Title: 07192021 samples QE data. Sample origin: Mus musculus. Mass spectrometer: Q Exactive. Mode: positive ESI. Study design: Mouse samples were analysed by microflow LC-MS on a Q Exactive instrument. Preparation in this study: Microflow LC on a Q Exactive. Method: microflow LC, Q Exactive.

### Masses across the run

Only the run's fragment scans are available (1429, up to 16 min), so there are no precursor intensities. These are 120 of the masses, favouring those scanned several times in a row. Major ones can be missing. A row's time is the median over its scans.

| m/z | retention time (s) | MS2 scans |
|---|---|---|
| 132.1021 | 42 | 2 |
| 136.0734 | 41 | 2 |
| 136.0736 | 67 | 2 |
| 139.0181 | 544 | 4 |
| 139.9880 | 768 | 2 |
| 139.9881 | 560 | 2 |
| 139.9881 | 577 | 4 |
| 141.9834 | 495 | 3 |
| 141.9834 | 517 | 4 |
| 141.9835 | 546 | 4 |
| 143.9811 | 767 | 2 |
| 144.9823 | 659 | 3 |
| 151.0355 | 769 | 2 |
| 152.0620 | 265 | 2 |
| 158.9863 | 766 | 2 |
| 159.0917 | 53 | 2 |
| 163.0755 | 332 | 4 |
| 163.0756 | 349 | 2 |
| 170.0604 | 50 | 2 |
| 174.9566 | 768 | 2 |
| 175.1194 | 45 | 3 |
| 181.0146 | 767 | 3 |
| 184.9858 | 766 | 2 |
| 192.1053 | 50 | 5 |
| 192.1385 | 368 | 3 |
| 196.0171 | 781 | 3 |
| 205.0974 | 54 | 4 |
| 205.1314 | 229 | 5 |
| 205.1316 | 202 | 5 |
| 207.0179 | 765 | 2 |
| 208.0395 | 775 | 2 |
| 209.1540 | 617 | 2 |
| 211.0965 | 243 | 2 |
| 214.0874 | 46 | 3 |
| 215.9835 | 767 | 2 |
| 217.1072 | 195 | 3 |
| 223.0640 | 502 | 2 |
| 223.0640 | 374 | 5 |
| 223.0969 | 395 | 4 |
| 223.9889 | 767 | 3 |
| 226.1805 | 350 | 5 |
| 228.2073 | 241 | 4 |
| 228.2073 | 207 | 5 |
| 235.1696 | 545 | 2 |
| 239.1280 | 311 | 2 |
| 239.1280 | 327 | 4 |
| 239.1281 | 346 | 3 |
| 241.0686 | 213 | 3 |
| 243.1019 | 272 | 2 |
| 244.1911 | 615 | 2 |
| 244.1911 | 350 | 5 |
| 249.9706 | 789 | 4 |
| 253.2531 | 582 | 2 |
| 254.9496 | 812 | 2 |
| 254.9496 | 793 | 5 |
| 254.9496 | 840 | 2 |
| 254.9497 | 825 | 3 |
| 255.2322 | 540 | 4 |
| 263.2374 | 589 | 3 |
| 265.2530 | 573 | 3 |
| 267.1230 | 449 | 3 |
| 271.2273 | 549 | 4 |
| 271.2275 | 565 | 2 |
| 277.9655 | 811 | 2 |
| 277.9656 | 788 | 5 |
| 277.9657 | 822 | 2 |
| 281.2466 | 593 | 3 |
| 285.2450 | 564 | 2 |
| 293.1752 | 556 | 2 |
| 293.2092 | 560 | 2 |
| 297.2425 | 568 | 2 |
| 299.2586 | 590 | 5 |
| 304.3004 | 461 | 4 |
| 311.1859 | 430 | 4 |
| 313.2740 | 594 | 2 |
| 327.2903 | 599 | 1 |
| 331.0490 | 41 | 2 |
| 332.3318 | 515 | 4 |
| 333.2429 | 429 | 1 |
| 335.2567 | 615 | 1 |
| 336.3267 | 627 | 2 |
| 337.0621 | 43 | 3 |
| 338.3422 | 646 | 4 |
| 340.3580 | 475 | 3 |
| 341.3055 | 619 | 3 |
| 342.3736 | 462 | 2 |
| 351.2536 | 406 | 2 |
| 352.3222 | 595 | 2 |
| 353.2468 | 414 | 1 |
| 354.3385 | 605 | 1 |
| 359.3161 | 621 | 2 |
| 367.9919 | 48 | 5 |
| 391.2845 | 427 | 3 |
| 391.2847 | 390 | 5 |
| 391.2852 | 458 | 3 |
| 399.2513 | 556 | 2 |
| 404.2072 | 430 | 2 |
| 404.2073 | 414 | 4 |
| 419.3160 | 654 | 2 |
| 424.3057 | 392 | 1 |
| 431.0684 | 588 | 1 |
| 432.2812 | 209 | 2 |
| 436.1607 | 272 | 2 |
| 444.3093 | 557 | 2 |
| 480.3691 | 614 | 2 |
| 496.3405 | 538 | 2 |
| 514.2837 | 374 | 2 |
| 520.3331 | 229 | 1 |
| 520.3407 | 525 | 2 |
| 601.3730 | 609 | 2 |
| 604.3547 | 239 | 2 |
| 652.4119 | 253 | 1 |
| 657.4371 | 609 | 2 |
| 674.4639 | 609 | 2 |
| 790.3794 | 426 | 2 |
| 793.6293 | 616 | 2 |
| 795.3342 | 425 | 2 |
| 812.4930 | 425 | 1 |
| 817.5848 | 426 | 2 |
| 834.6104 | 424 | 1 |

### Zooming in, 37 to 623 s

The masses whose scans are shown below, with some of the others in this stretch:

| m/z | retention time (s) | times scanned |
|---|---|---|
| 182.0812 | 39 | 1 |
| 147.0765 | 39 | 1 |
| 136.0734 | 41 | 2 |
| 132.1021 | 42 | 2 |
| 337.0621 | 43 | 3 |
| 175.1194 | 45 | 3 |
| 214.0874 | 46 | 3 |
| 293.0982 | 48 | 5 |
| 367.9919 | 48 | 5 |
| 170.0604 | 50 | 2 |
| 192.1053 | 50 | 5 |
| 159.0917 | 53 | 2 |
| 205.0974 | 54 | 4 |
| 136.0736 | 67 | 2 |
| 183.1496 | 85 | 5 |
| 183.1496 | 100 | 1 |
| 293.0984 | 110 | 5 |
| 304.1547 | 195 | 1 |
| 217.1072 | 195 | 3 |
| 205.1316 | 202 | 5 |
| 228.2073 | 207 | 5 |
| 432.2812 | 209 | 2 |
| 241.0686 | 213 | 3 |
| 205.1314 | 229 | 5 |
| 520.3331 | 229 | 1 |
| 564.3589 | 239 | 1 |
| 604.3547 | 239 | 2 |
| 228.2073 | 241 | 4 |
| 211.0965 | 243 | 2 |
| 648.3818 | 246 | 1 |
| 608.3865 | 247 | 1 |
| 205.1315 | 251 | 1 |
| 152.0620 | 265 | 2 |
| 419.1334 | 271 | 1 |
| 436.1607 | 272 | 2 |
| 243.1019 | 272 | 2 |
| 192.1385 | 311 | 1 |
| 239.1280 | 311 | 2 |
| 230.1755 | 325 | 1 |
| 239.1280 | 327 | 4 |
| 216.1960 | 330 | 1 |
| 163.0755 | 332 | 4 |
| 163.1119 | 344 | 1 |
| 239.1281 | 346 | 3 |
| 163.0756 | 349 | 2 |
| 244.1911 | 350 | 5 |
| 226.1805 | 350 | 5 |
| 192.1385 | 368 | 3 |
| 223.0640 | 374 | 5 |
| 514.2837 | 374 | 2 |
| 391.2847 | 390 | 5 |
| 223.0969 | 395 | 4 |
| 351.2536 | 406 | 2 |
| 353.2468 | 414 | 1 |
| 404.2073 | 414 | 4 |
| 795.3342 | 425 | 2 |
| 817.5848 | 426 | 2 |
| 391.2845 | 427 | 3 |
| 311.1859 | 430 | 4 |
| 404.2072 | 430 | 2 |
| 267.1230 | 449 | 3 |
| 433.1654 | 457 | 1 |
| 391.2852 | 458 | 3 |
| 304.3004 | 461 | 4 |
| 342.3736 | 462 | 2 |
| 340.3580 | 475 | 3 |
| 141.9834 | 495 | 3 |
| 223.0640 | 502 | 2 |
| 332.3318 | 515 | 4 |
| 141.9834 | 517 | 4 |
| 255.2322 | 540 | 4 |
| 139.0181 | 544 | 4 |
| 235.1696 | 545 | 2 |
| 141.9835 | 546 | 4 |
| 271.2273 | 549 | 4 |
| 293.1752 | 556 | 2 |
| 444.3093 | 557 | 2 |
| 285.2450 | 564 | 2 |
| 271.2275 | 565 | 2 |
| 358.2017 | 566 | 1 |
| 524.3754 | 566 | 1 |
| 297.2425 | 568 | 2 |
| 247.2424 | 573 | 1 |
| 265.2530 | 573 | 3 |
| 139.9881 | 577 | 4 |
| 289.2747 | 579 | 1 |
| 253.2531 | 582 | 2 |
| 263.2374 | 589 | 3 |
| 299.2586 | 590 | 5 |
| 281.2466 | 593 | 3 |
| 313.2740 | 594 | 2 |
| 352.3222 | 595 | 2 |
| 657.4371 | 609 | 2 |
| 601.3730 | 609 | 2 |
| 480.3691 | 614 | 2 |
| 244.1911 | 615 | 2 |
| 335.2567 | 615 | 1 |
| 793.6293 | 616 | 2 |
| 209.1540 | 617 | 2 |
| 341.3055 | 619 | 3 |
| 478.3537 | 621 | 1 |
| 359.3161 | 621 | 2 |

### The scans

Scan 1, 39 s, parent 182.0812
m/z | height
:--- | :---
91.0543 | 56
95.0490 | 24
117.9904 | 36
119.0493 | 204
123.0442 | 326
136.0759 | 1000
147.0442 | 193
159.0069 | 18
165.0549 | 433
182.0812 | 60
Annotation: C9H11NO3, seen as [M+H]+. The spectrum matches Tyrosine, NC(Cc1ccc(O)cc1)C(=O)O (MSI level 2).
Annotated peaks:
182.0812 C9H12NO3+ precursor
165.0549 C9H9O3+
147.0442 C9H7O2+
136.0759 C8H10NO+
123.0442 C7H7O2+
119.0493 C8H7O+
95.0490 C6H7O+
91.0543 C7H7+

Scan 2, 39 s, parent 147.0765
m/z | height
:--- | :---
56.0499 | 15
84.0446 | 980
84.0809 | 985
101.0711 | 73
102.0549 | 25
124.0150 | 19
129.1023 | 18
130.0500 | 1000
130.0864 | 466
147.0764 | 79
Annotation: [M+H]+ of C5H10N2O3: Glutamine, NC(=O)CCC(N)C(=O)O. Likely class: Carboxylic acids and derivatives.
Ranked candidates for C5H10N2O3 [M+H]+:
Glutamine, NC(=O)CCC(N)C(=O)O 0.93
other 0.07
Annotated peaks:
147.0764 C5H11N2O3+ precursor
130.0500 C5H8NO3+
101.0711 C4H9N2O+
84.0446 C4H6NO+

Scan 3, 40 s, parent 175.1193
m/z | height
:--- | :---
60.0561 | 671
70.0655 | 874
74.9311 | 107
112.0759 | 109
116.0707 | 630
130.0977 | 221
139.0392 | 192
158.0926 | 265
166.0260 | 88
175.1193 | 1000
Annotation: Putatively Arginine (C6H14N4O2, [M+H]+): N=C(N)NCCCC(N)C(=O)O Isomers are not excluded.
Annotated peaks:
175.1193 C6H15N4O2+ precursor
158.0926 C6H12N3O2+
130.0977 C5H12N3O+
116.0707 C5H10NO2+ (*CCCC(N)C(=O)O)
70.0655 C4H8N+

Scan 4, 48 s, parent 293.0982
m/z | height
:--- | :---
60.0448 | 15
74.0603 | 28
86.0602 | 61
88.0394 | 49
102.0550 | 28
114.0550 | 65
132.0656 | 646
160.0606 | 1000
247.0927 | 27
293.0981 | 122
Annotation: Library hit: EDTA; C10H16N2O8; [M+H]+; O=C(O)CN(CCN(CC(=O)O)CC(=O)O)CC(=O)O. Compound class: Organic acids and derivatives > Carboxylic acids and derivatives.
Annotated peaks:
293.0981 C10H17N2O8+ precursor
247.0927 C9H15N2O6+
160.0606 C6H10NO4+ (*CCN(CC(=O)O)CC(=O)O)
132.0656 C5H10NO3+
114.0550 C5H8NO2+
102.0550 C4H8NO2+
88.0394 C3H6NO2+
86.0602 C4H8NO+
74.0603 C3H8NO+
60.0448 C2H6NO+

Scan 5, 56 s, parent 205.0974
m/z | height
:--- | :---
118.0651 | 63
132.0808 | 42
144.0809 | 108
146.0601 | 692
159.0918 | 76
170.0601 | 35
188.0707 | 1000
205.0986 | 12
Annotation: Neutral formula C11H12N2O2 ([M+H]+); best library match Tryptophan, SMILES NC(Cc1c[nH]c2ccccc12)C(=O)O. The spectrum does not separate it from O=C(O)CNCc1c[nH]c2ccccc12.
Annotated peaks:
205.0986 C11H13N2O2+ precursor
188.0707 C11H10NO2+
170.0601 C11H8NO+
159.0918 C10H11N2+
146.0601 C9H8NO+
144.0809 C10H10N+
132.0808 C9H10N+
118.0651 C8H8N+

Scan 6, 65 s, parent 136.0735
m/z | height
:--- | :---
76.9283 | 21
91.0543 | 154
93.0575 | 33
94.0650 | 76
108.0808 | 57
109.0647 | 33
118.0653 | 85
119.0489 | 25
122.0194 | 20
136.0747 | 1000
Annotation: Composition C8H10NO+; not identified further.
Annotated peaks:
136.0747 C8H10NO+ precursor
119.0489 C8H7O+
118.0653 C8H8N+
109.0647 C7H9O+
108.0808 C7H10N+
94.0650 C6H8N+
91.0543 C7H7+

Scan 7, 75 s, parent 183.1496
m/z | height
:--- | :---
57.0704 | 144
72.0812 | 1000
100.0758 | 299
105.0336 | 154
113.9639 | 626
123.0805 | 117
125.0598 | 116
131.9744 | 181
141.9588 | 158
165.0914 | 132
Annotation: Composition C10H19N2O+; not identified further.
Annotated peaks:
123.0805 C8H11O+
100.0758 C5H10NO+
72.0812 C4H10N+
57.0704 C4H9+

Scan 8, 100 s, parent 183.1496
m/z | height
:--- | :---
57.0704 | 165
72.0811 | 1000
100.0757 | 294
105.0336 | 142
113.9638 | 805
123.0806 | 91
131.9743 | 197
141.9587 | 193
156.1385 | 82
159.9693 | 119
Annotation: Ion C10H19N2O+, likely [M+H]+ of C10H18N2O; structure open.
Annotated peaks:
156.1385 C9H18NO+
123.0806 C8H11O+
100.0757 C5H10NO+
72.0811 C4H10N+
57.0704 C4H9+

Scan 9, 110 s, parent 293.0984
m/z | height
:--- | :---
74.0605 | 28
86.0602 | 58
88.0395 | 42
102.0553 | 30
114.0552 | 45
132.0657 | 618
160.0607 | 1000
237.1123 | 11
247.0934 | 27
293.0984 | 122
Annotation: C10H16N2O8, seen as [M+H]+. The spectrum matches EDTA, O=C(O)CN(CCN(CC(=O)O)CC(=O)O)CC(=O)O (MSI level 2). Belongs to Carboxylic acids and derivatives.
Annotated peaks:
293.0984 C10H17N2O8+ precursor
247.0934 C9H15N2O6+
160.0607 C6H10NO4+ (*CCN(CC(=O)O)CC(=O)O)
132.0657 C5H10NO3+
114.0552 C5H8NO2+
102.0553 C4H8NO2+
88.0395 C3H6NO2+
86.0602 C4H8NO+
74.0605 C3H8NO+

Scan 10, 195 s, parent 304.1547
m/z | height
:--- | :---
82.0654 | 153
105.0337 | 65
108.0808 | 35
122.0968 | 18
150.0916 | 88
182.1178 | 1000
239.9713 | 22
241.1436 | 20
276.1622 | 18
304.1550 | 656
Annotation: Putatively Cocaine (C17H21NO4, [M+H]+): COC(=O)C1C(OC(=O)c2ccccc2)CC2CCC1N2C. Belongs to Benzenoids / Benzene and substituted derivatives.
Annotated peaks:
304.1550 C17H22NO4+ precursor
182.1178 C10H16NO2+ (*C1CC2CCC(C1C(=O)OC)N2C)
150.0916 C9H12NO+
122.0968 C8H12N+
108.0808 C7H10N+
105.0337 C7H5O+ benzoyl
82.0654 C5H8N+

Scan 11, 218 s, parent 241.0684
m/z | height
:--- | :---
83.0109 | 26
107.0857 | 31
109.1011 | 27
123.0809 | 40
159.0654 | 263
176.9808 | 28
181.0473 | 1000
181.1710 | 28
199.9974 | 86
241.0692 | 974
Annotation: [M+Na]+ of C9H14O6: triacetin, CC(=O)OCC(COC(C)=O)OC(C)=O. Likely class: Glycerolipids.
Ranked candidates for C9H14O6 [M+Na]+:
triacetin, CC(=O)OCC(COC(C)=O)OC(C)=O 0.92
other 0.08
Annotated peaks:
241.0692 C9H14NaO6+ precursor
181.0473 C7H10NaO4+
159.0654 C7H11O4+
123.0809 C8H11O+

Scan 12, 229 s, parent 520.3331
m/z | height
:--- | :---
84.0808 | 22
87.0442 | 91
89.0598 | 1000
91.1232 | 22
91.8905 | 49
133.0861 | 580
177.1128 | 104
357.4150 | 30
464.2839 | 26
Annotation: [M+NH4]+ of C22H46O12: undecaethylene glycol, OCCOCCOCCOCCOCCOCCOCCOCCOCCOCCOCCO. Likely class: Organooxygen compounds.
Ranked candidates for C22H46O12 [M+NH4]+:
undecaethylene glycol, OCCOCCOCCOCCOCCOCCOCCOCCOCCOCCOCCO 0.95
other 0.05
Annotated peaks:
177.1128 C8H17O4+ (*CCOCCOCCOCCO)
133.0861 C6H13O3+ (*CCOCCOCCO)
89.0598 C4H9O2+ (*CCOCCO)
87.0442 C4H7O2+

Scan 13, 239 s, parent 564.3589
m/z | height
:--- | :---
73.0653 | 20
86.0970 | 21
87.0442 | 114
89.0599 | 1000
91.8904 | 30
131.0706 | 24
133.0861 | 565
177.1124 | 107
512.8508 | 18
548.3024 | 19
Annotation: [M+NH4]+ of C24H50O13. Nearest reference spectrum dodecaethylene glycol, OCCOCCOCCOCCOCCOCCOCCOCCOCCOCCOCCOCCO; the fit is partial, so an isomer is as likely. Compound class: Organooxygen compounds.
Annotated peaks:
177.1124 C8H17O4+
133.0861 C6H13O3+
131.0706 C6H11O3+
89.0599 C4H9O2+
87.0442 C4H7O2+
73.0653 C4H9O+

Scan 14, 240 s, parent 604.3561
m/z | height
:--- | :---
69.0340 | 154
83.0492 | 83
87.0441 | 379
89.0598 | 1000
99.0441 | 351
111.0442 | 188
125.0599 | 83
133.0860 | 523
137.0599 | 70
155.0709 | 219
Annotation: Ion C26H54NO14+, likely [M+NH4]+ of C26H50O14; structure open.
Ranked candidates for C26H50O14 [M+NH4]+:
OCCOCCOCCOCCOCCOC1COC2C(OCCOCCOCCOCCOCCO)COC12 (in silico) 0.11
OCCOCCOCCOCCOCCOCCOC1COC2C(OCCOCCOCCOCCO)COC12 (in silico) 0.04
other 0.85
Annotated peaks:
155.0709 C8H11O3+
137.0599 C8H9O2+
133.0860 C6H13O3+
125.0599 C7H9O2+
111.0442 C6H7O2+
99.0441 C5H7O2+
89.0598 C4H9O2+
87.0441 C4H7O2+
83.0492 C5H7O+
69.0340 C4H5O+

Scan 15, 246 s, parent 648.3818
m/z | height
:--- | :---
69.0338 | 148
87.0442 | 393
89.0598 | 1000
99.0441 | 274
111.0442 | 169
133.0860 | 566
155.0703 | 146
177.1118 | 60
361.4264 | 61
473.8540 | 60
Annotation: Ion C28H58NO15+, likely [M+NH4]+ of C28H54O15; structure open.
Ranked candidates for C28H54O15 [M+NH4]+:
O=C(O)CCCCC(=O)OCCOCCOCCOCCOCCOCCOCCOCCOCCOCCOCCO 0.20
OCCOCCOCCOCCOCCOCCOC1COC2C(OCCOCCOCCOCCOCCO)COC12 (in silico) 0.05
other 0.75
Annotated peaks:
177.1118 C8H17O4+
155.0703 C8H11O3+
133.0860 C6H13O3+
111.0442 C6H7O2+
99.0441 C5H7O2+
89.0598 C4H9O2+
87.0442 C4H7O2+
69.0338 C4H5O+

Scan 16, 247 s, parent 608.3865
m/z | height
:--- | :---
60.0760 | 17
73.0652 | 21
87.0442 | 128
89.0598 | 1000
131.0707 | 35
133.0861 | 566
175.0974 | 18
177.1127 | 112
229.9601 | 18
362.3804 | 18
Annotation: Tentative: HO-PEG13-OH (C26H54O14, [M+NH4]+), O(CCOCCOCCO)CCOCCOCCOCCOCCOCCOCCOCCOCCOCCO, or a close isomer.
Annotated peaks:
177.1127 C8H17O4+
133.0861 C6H13O3+
89.0598 C4H9O2+
87.0442 C4H7O2+
73.0652 C4H9O+

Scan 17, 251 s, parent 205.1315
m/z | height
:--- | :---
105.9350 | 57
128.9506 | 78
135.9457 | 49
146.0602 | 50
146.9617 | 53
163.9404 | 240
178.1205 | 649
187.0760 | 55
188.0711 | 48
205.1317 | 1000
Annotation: Composition C10H18N2NaO+; not identified further. Another ion of the same compound would help confirm this.
Annotated peaks:
205.1317 C10H18N2NaO+ precursor
178.1205 C9H17NNaO+

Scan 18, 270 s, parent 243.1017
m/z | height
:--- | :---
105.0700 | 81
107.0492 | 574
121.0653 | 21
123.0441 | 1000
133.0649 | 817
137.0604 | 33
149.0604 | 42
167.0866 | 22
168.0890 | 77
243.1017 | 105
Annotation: [M+H]+ of Equol (C15H14O3); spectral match. C1Oc2cc(O)ccc2CC1c1ccc(O)cc1. (Phenylpropanoids and polyketides / Isoflavonoids).
Annotated peaks:
243.1017 C15H15O3+ precursor
149.0604 C9H9O2+ (*C1COc2cc(O)ccc2C1)
137.0604 C8H9O2+
133.0649 C9H9O+
123.0441 C7H7O2+
121.0653 C8H9O+
107.0492 C7H7O+ hydroxybenzyl
105.0700 C8H9+

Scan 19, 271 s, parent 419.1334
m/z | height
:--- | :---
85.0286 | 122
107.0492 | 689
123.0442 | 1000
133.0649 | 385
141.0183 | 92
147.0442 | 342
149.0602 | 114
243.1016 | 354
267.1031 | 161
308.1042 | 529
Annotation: Ion C21H23O9+, likely [M+H]+ of C21H22O9; structure open.
Ranked candidates for C21H22O9 [M+H]+:
Equol 7-O-glucuronide, O=C(O)C1OC(Oc2ccc3c(c2)OCC(c2ccc(O)cc2)C3)C(O)C(O)C1O 0.48
Equol 4'-O-glucuronide, O=C(O)C1OC(Oc2ccc(C3COc4cc(O)ccc4C3)cc2)C(O)C(O)C1O 0.11
other 0.41
Annotated peaks:
308.1042 C19H16O4+•
243.1016 C15H15O3+
149.0602 C9H9O2+
147.0442 C9H7O2+
141.0183 C6H5O4+
133.0649 C9H9O+
123.0442 C7H7O2+
107.0492 C7H7O+
85.0286 C4H5O2+

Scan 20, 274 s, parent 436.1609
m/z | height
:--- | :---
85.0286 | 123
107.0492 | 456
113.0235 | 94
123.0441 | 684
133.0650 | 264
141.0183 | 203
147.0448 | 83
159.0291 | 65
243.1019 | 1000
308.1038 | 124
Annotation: Appears at about the same time as scan 19, and together they fit one molecule, C21H22O9, as [M+H]+ there and [M+NH4]+ here. So this ion is probably C21H26NO9+.
Ranked candidates for C21H22O9 [M+NH4]+:
Equol 7-O-glucuronide, O=C(O)C1OC(Oc2ccc3c(c2)OCC(c2ccc(O)cc2)C3)C(O)C(O)C1O 0.27
Equol 4'-O-glucuronide, O=C(O)C1OC(Oc2ccc(C3COc4cc(O)ccc4C3)cc2)C(O)C(O)C1O 0.09
other 0.64
Annotated peaks:
308.1038 C19H16O4+•
243.1019 C15H15O3+
159.0291 C6H7O5+
147.0448 C9H7O2+
141.0183 C6H5O4+
133.0650 C9H9O+
123.0441 C7H7O2+
113.0235 C5H5O3+
107.0492 C7H7O+
85.0286 C4H5O2+

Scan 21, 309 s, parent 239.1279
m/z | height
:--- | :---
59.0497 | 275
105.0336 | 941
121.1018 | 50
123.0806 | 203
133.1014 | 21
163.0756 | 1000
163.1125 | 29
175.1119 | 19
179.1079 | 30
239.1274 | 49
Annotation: Ion C13H19O4+, likely [M+H]+ of C13H18O4; structure open.
Ranked candidates for C13H18O4 [M+H]+:
2-[2-(2-methoxyethoxy)ethoxy]-1-phenylethanone, COCCOCCOCC(=O)c1ccccc1 0.14
1-(2-hydroxypropoxy)propan-2-yl benzoate, CC(O)COCC(C)OC(=O)c1ccccc1 0.09
other 0.77
Annotated peaks:
239.1274 C13H19O4+ precursor
163.0756 C10H11O2+
123.0806 C8H11O+
121.1018 C9H13+
105.0336 C7H5O+
59.0497 C3H7O+

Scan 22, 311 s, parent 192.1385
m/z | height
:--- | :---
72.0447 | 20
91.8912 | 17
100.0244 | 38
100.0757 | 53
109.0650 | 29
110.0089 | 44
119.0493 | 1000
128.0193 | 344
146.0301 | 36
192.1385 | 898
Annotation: Composition C12H18NO+; not identified further. Likely class: Benzene and substituted derivatives.
Annotated peaks:
192.1385 C12H18NO+ precursor
119.0493 C8H7O+
100.0757 C5H10NO+

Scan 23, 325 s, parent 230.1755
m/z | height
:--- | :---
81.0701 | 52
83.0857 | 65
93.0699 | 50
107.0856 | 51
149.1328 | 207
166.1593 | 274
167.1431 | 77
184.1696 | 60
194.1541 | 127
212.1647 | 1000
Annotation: Ion C12H24NO3+, likely [M+H]+ of C12H23NO3; structure open. Likely class: Fatty Acyls.
Ranked candidates for C12H23NO3 [M+H]+:
12-amino-12-oxododecanoic acid, NC(=O)CCCCCCCCCCC(=O)O (in silico) 0.21
other 0.79
Annotated peaks:
212.1647 C12H22NO2+
194.1541 C12H20NO+
184.1696 C11H22NO+
167.1431 C11H19O+
166.1593 C11H20N+
149.1328 C11H17+
107.0856 C8H11+
93.0699 C7H9+
83.0857 C6H11+
81.0701 C6H9+

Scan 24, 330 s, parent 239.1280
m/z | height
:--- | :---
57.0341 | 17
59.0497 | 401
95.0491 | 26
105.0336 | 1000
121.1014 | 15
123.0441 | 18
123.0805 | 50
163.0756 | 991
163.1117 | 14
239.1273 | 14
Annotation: Ion C13H19O4+, likely [M+H]+ of C13H18O4; structure open.
Ranked candidates for C13H18O4 [M+H]+:
2-[2-(2-methoxyethoxy)ethoxy]-1-phenylethanone, COCCOCCOCC(=O)c1ccccc1 0.14
1-(2-hydroxypropoxy)propan-2-yl benzoate, CC(O)COCC(C)OC(=O)c1ccccc1 0.09
other 0.77
Annotated peaks:
239.1273 C13H19O4+ precursor
163.0756 C10H11O2+
123.0805 C8H11O+
105.0336 C7H5O+
59.0497 C3H7O+

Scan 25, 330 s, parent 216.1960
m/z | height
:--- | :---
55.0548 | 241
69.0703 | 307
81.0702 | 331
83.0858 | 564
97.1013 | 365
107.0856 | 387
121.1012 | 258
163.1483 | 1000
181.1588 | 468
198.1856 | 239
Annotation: Composition C12H26NO2+; not identified further. Likely class: Fatty Acyls.
Annotated peaks:
198.1856 C12H24NO+
181.1588 C12H21O+
163.1483 C12H19+
121.1012 C9H13+
107.0856 C8H11+
97.1013 C7H13+
83.0858 C6H11+
81.0702 C6H9+
69.0703 C5H9+
55.0548 C4H7+

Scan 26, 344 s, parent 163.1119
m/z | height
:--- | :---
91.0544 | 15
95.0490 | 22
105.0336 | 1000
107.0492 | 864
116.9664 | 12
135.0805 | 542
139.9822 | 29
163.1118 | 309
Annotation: Composition C11H15O+; not identified further.
Annotated peaks:
163.1118 C11H15O+ precursor
135.0805 C9H11O+
107.0492 C7H7O+
105.0336 C7H5O+

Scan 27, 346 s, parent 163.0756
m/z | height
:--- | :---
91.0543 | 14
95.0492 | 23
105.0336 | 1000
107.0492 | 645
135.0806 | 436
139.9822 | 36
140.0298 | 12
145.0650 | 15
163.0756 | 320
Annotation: Composition C10H11O2+; not identified further. Possibly formed in the source.
Annotated peaks:
163.0756 C10H11O2+ precursor
135.0806 C9H11O+
107.0492 C7H7O+
105.0336 C7H5O+

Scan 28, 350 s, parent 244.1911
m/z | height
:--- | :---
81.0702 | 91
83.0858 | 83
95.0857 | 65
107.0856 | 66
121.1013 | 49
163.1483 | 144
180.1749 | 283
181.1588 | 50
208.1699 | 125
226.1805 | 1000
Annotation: Ion C13H26NO3+, likely [M+H]+ of C13H25NO3; structure open. Likely class: Fatty Acyls.
Ranked candidates for C13H25NO3 [M+H]+:
13-amino-13-oxotridecanoic acid, NC(=O)CCCCCCCCCCCC(=O)O (in silico) 0.21
other 0.79
Annotated peaks:
226.1805 C13H24NO2+
208.1699 C13H22NO+
181.1588 C12H21O+
180.1749 C12H22N+
163.1483 C12H19+
121.1013 C9H13+
107.0856 C8H11+
95.0857 C7H11+
83.0858 C6H11+
81.0702 C6H9+

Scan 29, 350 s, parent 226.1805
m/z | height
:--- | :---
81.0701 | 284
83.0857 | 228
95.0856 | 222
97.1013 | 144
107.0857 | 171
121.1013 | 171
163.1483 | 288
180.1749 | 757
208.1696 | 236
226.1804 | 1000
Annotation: Appears at about the same time as scan 28, and the two masses fit one molecule, C13H25NO3, as [M+H]+ there and [M+H-H2O]+ here. That would make the ion C13H24NO2+.
Annotated peaks:
226.1804 C13H24NO2+ precursor
208.1696 C13H22NO+
180.1749 C12H22N+
163.1483 C12H19+
121.1013 C9H13+
107.0857 C8H11+
97.1013 C7H13+
95.0856 C7H11+
83.0857 C6H11+
81.0701 C6H9+

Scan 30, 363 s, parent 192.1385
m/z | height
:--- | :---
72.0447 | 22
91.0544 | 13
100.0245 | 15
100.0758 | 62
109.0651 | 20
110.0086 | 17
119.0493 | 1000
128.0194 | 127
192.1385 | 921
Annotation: Composition C12H18NO+; not identified further.
Annotated peaks:
192.1385 C12H18NO+ precursor
119.0493 C8H7O+
100.0758 C5H10NO+

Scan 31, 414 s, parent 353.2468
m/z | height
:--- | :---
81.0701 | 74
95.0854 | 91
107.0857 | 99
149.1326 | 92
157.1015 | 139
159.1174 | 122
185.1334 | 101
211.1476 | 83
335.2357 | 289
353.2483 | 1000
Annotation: Composition C24H33O2+; not identified further. Likely class: Steroids and steroid derivatives.
Annotated peaks:
353.2483 C24H33O2+ precursor
211.1476 C16H19+
185.1334 C14H17+
159.1174 C12H15+
157.1015 C12H13+
149.1326 C11H17+
107.0857 C8H11+
95.0854 C7H11+
81.0701 C6H9+

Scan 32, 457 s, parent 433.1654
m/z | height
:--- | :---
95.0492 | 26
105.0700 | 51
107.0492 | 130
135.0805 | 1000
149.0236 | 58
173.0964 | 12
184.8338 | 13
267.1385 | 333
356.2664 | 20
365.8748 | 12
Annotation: Formula candidates: C26H25O6+ 0.88. Under C26H25O6+: fragment formulas: 267.1385 C18H19O2+, 149.0236 C8H5O3+, 135.0805 C9H11O+, 107.0492 C7H7O+, 105.0700 C8H9+. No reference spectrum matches.

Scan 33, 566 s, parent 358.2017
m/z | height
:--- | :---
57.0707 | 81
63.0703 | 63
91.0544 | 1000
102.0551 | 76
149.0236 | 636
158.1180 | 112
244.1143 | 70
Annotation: Composition C21H28NO4+; not identified further. Likely class: Benzene and substituted derivatives.
Annotated peaks:
158.1180 C8H16NO2+
149.0236 C8H5O3+
91.0544 C7H7+
57.0707 C4H9+

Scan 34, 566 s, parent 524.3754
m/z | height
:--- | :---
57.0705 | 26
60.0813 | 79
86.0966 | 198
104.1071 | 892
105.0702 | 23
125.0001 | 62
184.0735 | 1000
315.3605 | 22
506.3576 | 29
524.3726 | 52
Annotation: Small ions: 104.1071 C5H14NO+, 86.0966 C5H12N+, 60.0813 C3H10N+. Commonly read as 104.1071 (choline), though other structures fit. Formula candidates: C33H50NO4+ 0.24. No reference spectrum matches.

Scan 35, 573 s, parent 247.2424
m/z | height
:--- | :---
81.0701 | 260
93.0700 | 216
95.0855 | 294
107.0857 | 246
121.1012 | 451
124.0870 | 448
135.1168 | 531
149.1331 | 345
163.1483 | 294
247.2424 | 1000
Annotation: Composition C18H31+; not identified further.
Annotated peaks:
247.2424 C18H31+ precursor
163.1483 C12H19+
149.1331 C11H17+
135.1168 C10H15+
121.1012 C9H13+
107.0857 C8H11+
95.0855 C7H11+
93.0700 C7H9+
81.0701 C6H9+

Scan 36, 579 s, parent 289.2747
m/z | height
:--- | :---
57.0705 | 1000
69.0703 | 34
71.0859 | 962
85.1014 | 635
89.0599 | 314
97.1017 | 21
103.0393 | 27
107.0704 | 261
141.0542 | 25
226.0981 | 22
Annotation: Ion C17H37O3+, likely [M+H]+ of C17H36O3; structure open. Likely class: Organooxygen compounds.
Ranked candidates for C17H36O3 [M+H]+:
2-(2-tridecoxyethoxy)ethanol, CCCCCCCCCCCCCOCCOCCO 0.27
other 0.73
Annotated peaks:
107.0704 C4H11O3+
85.1014 C6H13+
71.0859 C5H11+
57.0705 C4H9+

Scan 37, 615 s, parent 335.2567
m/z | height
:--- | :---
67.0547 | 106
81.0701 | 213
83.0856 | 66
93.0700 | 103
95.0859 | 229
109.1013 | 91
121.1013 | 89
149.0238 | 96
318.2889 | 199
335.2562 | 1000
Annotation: Composition C19H36NaO3+; not identified further. Likely class: Fatty Acyls. Another ion of the same compound would help confirm this.
Annotated peaks:
335.2562 C19H36NaO3+ precursor
121.1013 C9H13+
109.1013 C8H13+
95.0859 C7H11+
93.0700 C7H9+
83.0856 C6H11+
81.0701 C6H9+
67.0547 C5H7+

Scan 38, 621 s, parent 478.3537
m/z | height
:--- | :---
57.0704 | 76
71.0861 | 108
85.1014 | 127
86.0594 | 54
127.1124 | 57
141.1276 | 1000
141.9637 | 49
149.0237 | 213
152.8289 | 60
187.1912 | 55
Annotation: Best formula C28H47NO5 as [M+H]+; not identified further.
Annotated peaks:
149.0237 C8H5O3+
141.1276 C9H17O+
127.1124 C8H15O+
86.0594 C4H8NO+
85.1014 C6H13+
71.0861 C5H11+
57.0704 C4H9+

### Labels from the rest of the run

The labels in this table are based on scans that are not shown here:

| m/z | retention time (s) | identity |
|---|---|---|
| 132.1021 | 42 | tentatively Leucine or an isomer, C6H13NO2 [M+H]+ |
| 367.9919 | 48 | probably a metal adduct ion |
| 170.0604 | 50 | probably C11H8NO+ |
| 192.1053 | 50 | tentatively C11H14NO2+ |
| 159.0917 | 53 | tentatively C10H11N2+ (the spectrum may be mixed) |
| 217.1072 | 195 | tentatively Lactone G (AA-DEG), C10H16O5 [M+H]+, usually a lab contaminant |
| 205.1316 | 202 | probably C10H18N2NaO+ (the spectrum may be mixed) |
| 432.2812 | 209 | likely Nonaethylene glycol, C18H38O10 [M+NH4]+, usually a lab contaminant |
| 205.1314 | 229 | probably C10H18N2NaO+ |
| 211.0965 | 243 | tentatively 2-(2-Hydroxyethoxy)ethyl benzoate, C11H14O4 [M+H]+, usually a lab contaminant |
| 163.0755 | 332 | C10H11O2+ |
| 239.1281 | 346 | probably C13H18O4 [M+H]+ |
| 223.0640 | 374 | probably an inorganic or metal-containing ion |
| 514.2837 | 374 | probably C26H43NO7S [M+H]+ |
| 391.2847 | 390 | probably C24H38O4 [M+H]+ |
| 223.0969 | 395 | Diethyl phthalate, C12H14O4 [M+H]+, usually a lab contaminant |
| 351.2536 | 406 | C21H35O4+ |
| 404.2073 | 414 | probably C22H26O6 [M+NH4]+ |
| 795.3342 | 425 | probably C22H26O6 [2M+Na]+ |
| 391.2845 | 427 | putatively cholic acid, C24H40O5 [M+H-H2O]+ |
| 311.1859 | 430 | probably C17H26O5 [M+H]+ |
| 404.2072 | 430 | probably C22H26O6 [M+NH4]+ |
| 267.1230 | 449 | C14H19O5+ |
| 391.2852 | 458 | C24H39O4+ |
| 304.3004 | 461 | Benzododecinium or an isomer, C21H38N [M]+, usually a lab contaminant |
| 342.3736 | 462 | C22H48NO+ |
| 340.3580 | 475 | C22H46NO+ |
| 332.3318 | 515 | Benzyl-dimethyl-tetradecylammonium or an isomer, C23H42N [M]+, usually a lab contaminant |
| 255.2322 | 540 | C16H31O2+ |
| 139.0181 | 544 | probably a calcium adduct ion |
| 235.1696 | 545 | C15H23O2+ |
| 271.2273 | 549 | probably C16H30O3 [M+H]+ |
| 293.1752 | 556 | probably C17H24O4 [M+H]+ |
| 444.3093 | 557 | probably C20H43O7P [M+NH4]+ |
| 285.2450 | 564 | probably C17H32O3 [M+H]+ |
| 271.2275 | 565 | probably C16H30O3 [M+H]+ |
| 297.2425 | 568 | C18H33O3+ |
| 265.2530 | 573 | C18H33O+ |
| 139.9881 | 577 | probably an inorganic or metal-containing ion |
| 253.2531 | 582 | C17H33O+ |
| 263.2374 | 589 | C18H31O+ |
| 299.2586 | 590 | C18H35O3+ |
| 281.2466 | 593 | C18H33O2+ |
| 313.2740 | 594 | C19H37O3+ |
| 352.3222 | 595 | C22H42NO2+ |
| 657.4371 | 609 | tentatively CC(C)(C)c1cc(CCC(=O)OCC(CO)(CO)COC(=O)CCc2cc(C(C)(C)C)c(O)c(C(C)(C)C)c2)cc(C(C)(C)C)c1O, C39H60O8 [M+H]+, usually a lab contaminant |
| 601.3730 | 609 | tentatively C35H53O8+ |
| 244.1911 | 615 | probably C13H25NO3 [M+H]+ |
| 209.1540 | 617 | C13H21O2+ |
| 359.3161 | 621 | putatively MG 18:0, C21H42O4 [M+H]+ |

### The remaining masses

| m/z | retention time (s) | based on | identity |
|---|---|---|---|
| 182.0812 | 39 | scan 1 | putatively Tyrosine, C9H11NO3 [M+H]+ |
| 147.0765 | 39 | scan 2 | Glutamine, C5H10N2O3 [M+H]+ |
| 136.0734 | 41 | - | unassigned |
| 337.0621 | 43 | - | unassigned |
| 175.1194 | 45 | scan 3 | putatively Arginine, C6H14N4O2 [M+H]+ |
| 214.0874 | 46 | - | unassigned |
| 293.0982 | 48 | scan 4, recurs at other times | putatively EDTA, C10H16N2O8 [M+H]+, usually a lab contaminant (perhaps background, or a peak's tail) |
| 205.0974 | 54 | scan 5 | putatively Tryptophan or an isomer, C11H12N2O2 [M+H]+ |
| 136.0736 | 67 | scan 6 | C8H10NO+ |
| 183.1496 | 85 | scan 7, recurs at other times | C10H19N2O+ (perhaps background, or a peak's tail) |
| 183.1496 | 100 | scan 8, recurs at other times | probably C10H18N2O [M+H]+ (perhaps background, or a peak's tail) |
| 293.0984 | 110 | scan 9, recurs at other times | putatively EDTA, C10H16N2O8 [M+H]+, usually a lab contaminant (perhaps background, or a peak's tail) |
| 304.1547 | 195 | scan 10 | putatively Cocaine, C17H21NO4 [M+H]+ |
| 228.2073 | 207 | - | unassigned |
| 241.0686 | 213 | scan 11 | triacetin, C9H14O6 [M+Na]+ |
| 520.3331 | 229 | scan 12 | undecaethylene glycol, C22H46O12 [M+NH4]+, usually a lab contaminant |
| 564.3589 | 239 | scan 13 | tentatively dodecaethylene glycol or an isomer, C24H50O13 [M+NH4]+, usually a lab contaminant |
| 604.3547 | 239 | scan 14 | probably C26H50O14 [M+NH4]+ |
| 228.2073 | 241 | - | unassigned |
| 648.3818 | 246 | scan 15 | probably C28H54O15 [M+NH4]+ |
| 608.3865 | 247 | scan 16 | tentatively HO-PEG13-OH or an isomer, C26H54O14 [M+NH4]+, usually a lab contaminant |
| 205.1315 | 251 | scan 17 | probably C10H18N2NaO+ |
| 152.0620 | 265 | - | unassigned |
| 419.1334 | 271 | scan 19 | probably C21H22O9 [M+H]+ |
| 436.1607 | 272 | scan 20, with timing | probably [M+NH4]+ of the molecule that gives 419.1334 (C21H22O9) |
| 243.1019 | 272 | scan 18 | putatively Equol, C15H14O3 [M+H]+ |
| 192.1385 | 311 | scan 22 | C12H18NO+ |
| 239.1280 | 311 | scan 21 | probably C13H18O4 [M+H]+ |
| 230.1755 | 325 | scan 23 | probably C12H23NO3 [M+H]+ |
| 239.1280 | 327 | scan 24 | probably C13H18O4 [M+H]+ |
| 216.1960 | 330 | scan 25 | C12H26NO2+ |
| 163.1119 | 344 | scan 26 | C11H15O+ |
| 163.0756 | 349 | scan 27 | C10H11O2+ |
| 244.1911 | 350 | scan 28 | probably C13H25NO3 [M+H]+ |
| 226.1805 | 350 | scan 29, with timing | probably [M+H-H2O]+ of the molecule that gives 244.1911 (C13H25NO3) |
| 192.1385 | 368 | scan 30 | C12H18NO+ |
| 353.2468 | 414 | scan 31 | C24H33O2+ |
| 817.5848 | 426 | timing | probably [2M+H]+ of the molecule that gives 391.2845 (putatively cholic acid) |
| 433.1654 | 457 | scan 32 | unassigned |
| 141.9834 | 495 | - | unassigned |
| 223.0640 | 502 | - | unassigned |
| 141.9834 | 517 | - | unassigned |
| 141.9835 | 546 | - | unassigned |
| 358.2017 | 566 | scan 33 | C21H28NO4+ |
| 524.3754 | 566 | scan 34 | unassigned |
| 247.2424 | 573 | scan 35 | C18H31+ |
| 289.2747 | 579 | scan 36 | probably C17H36O3 [M+H]+ |
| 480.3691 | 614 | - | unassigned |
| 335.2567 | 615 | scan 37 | probably C19H36NaO3+ |
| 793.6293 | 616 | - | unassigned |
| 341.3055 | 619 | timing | probably [M+H-H2O]+ of the molecule that gives 359.3161 (putatively MG 18:0) |
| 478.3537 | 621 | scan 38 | probably C28H47NO5 [M+H]+ |

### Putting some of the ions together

- At 271 s, 2 masses probably come from one molecule, C21H22O9: 419.1334 [M+H]+ and 436.1607 [M+NH4]+.
- At 350 s, 2 masses probably come from one molecule, C13H25NO3: 244.1911 [M+H]+ and 226.1805 [M+H-H2O]+.
- At 427 s, 2 masses probably come from one molecule, putatively cholic acid (C24H40O5): 391.2845 [M+H-H2O]+ and 817.5848 [2M+H]+.
- At 621 s, 2 masses probably come from one molecule, putatively MG 18:0 (C21H42O4): 359.3161 [M+H]+ and 341.3055 [M+H-H2O]+.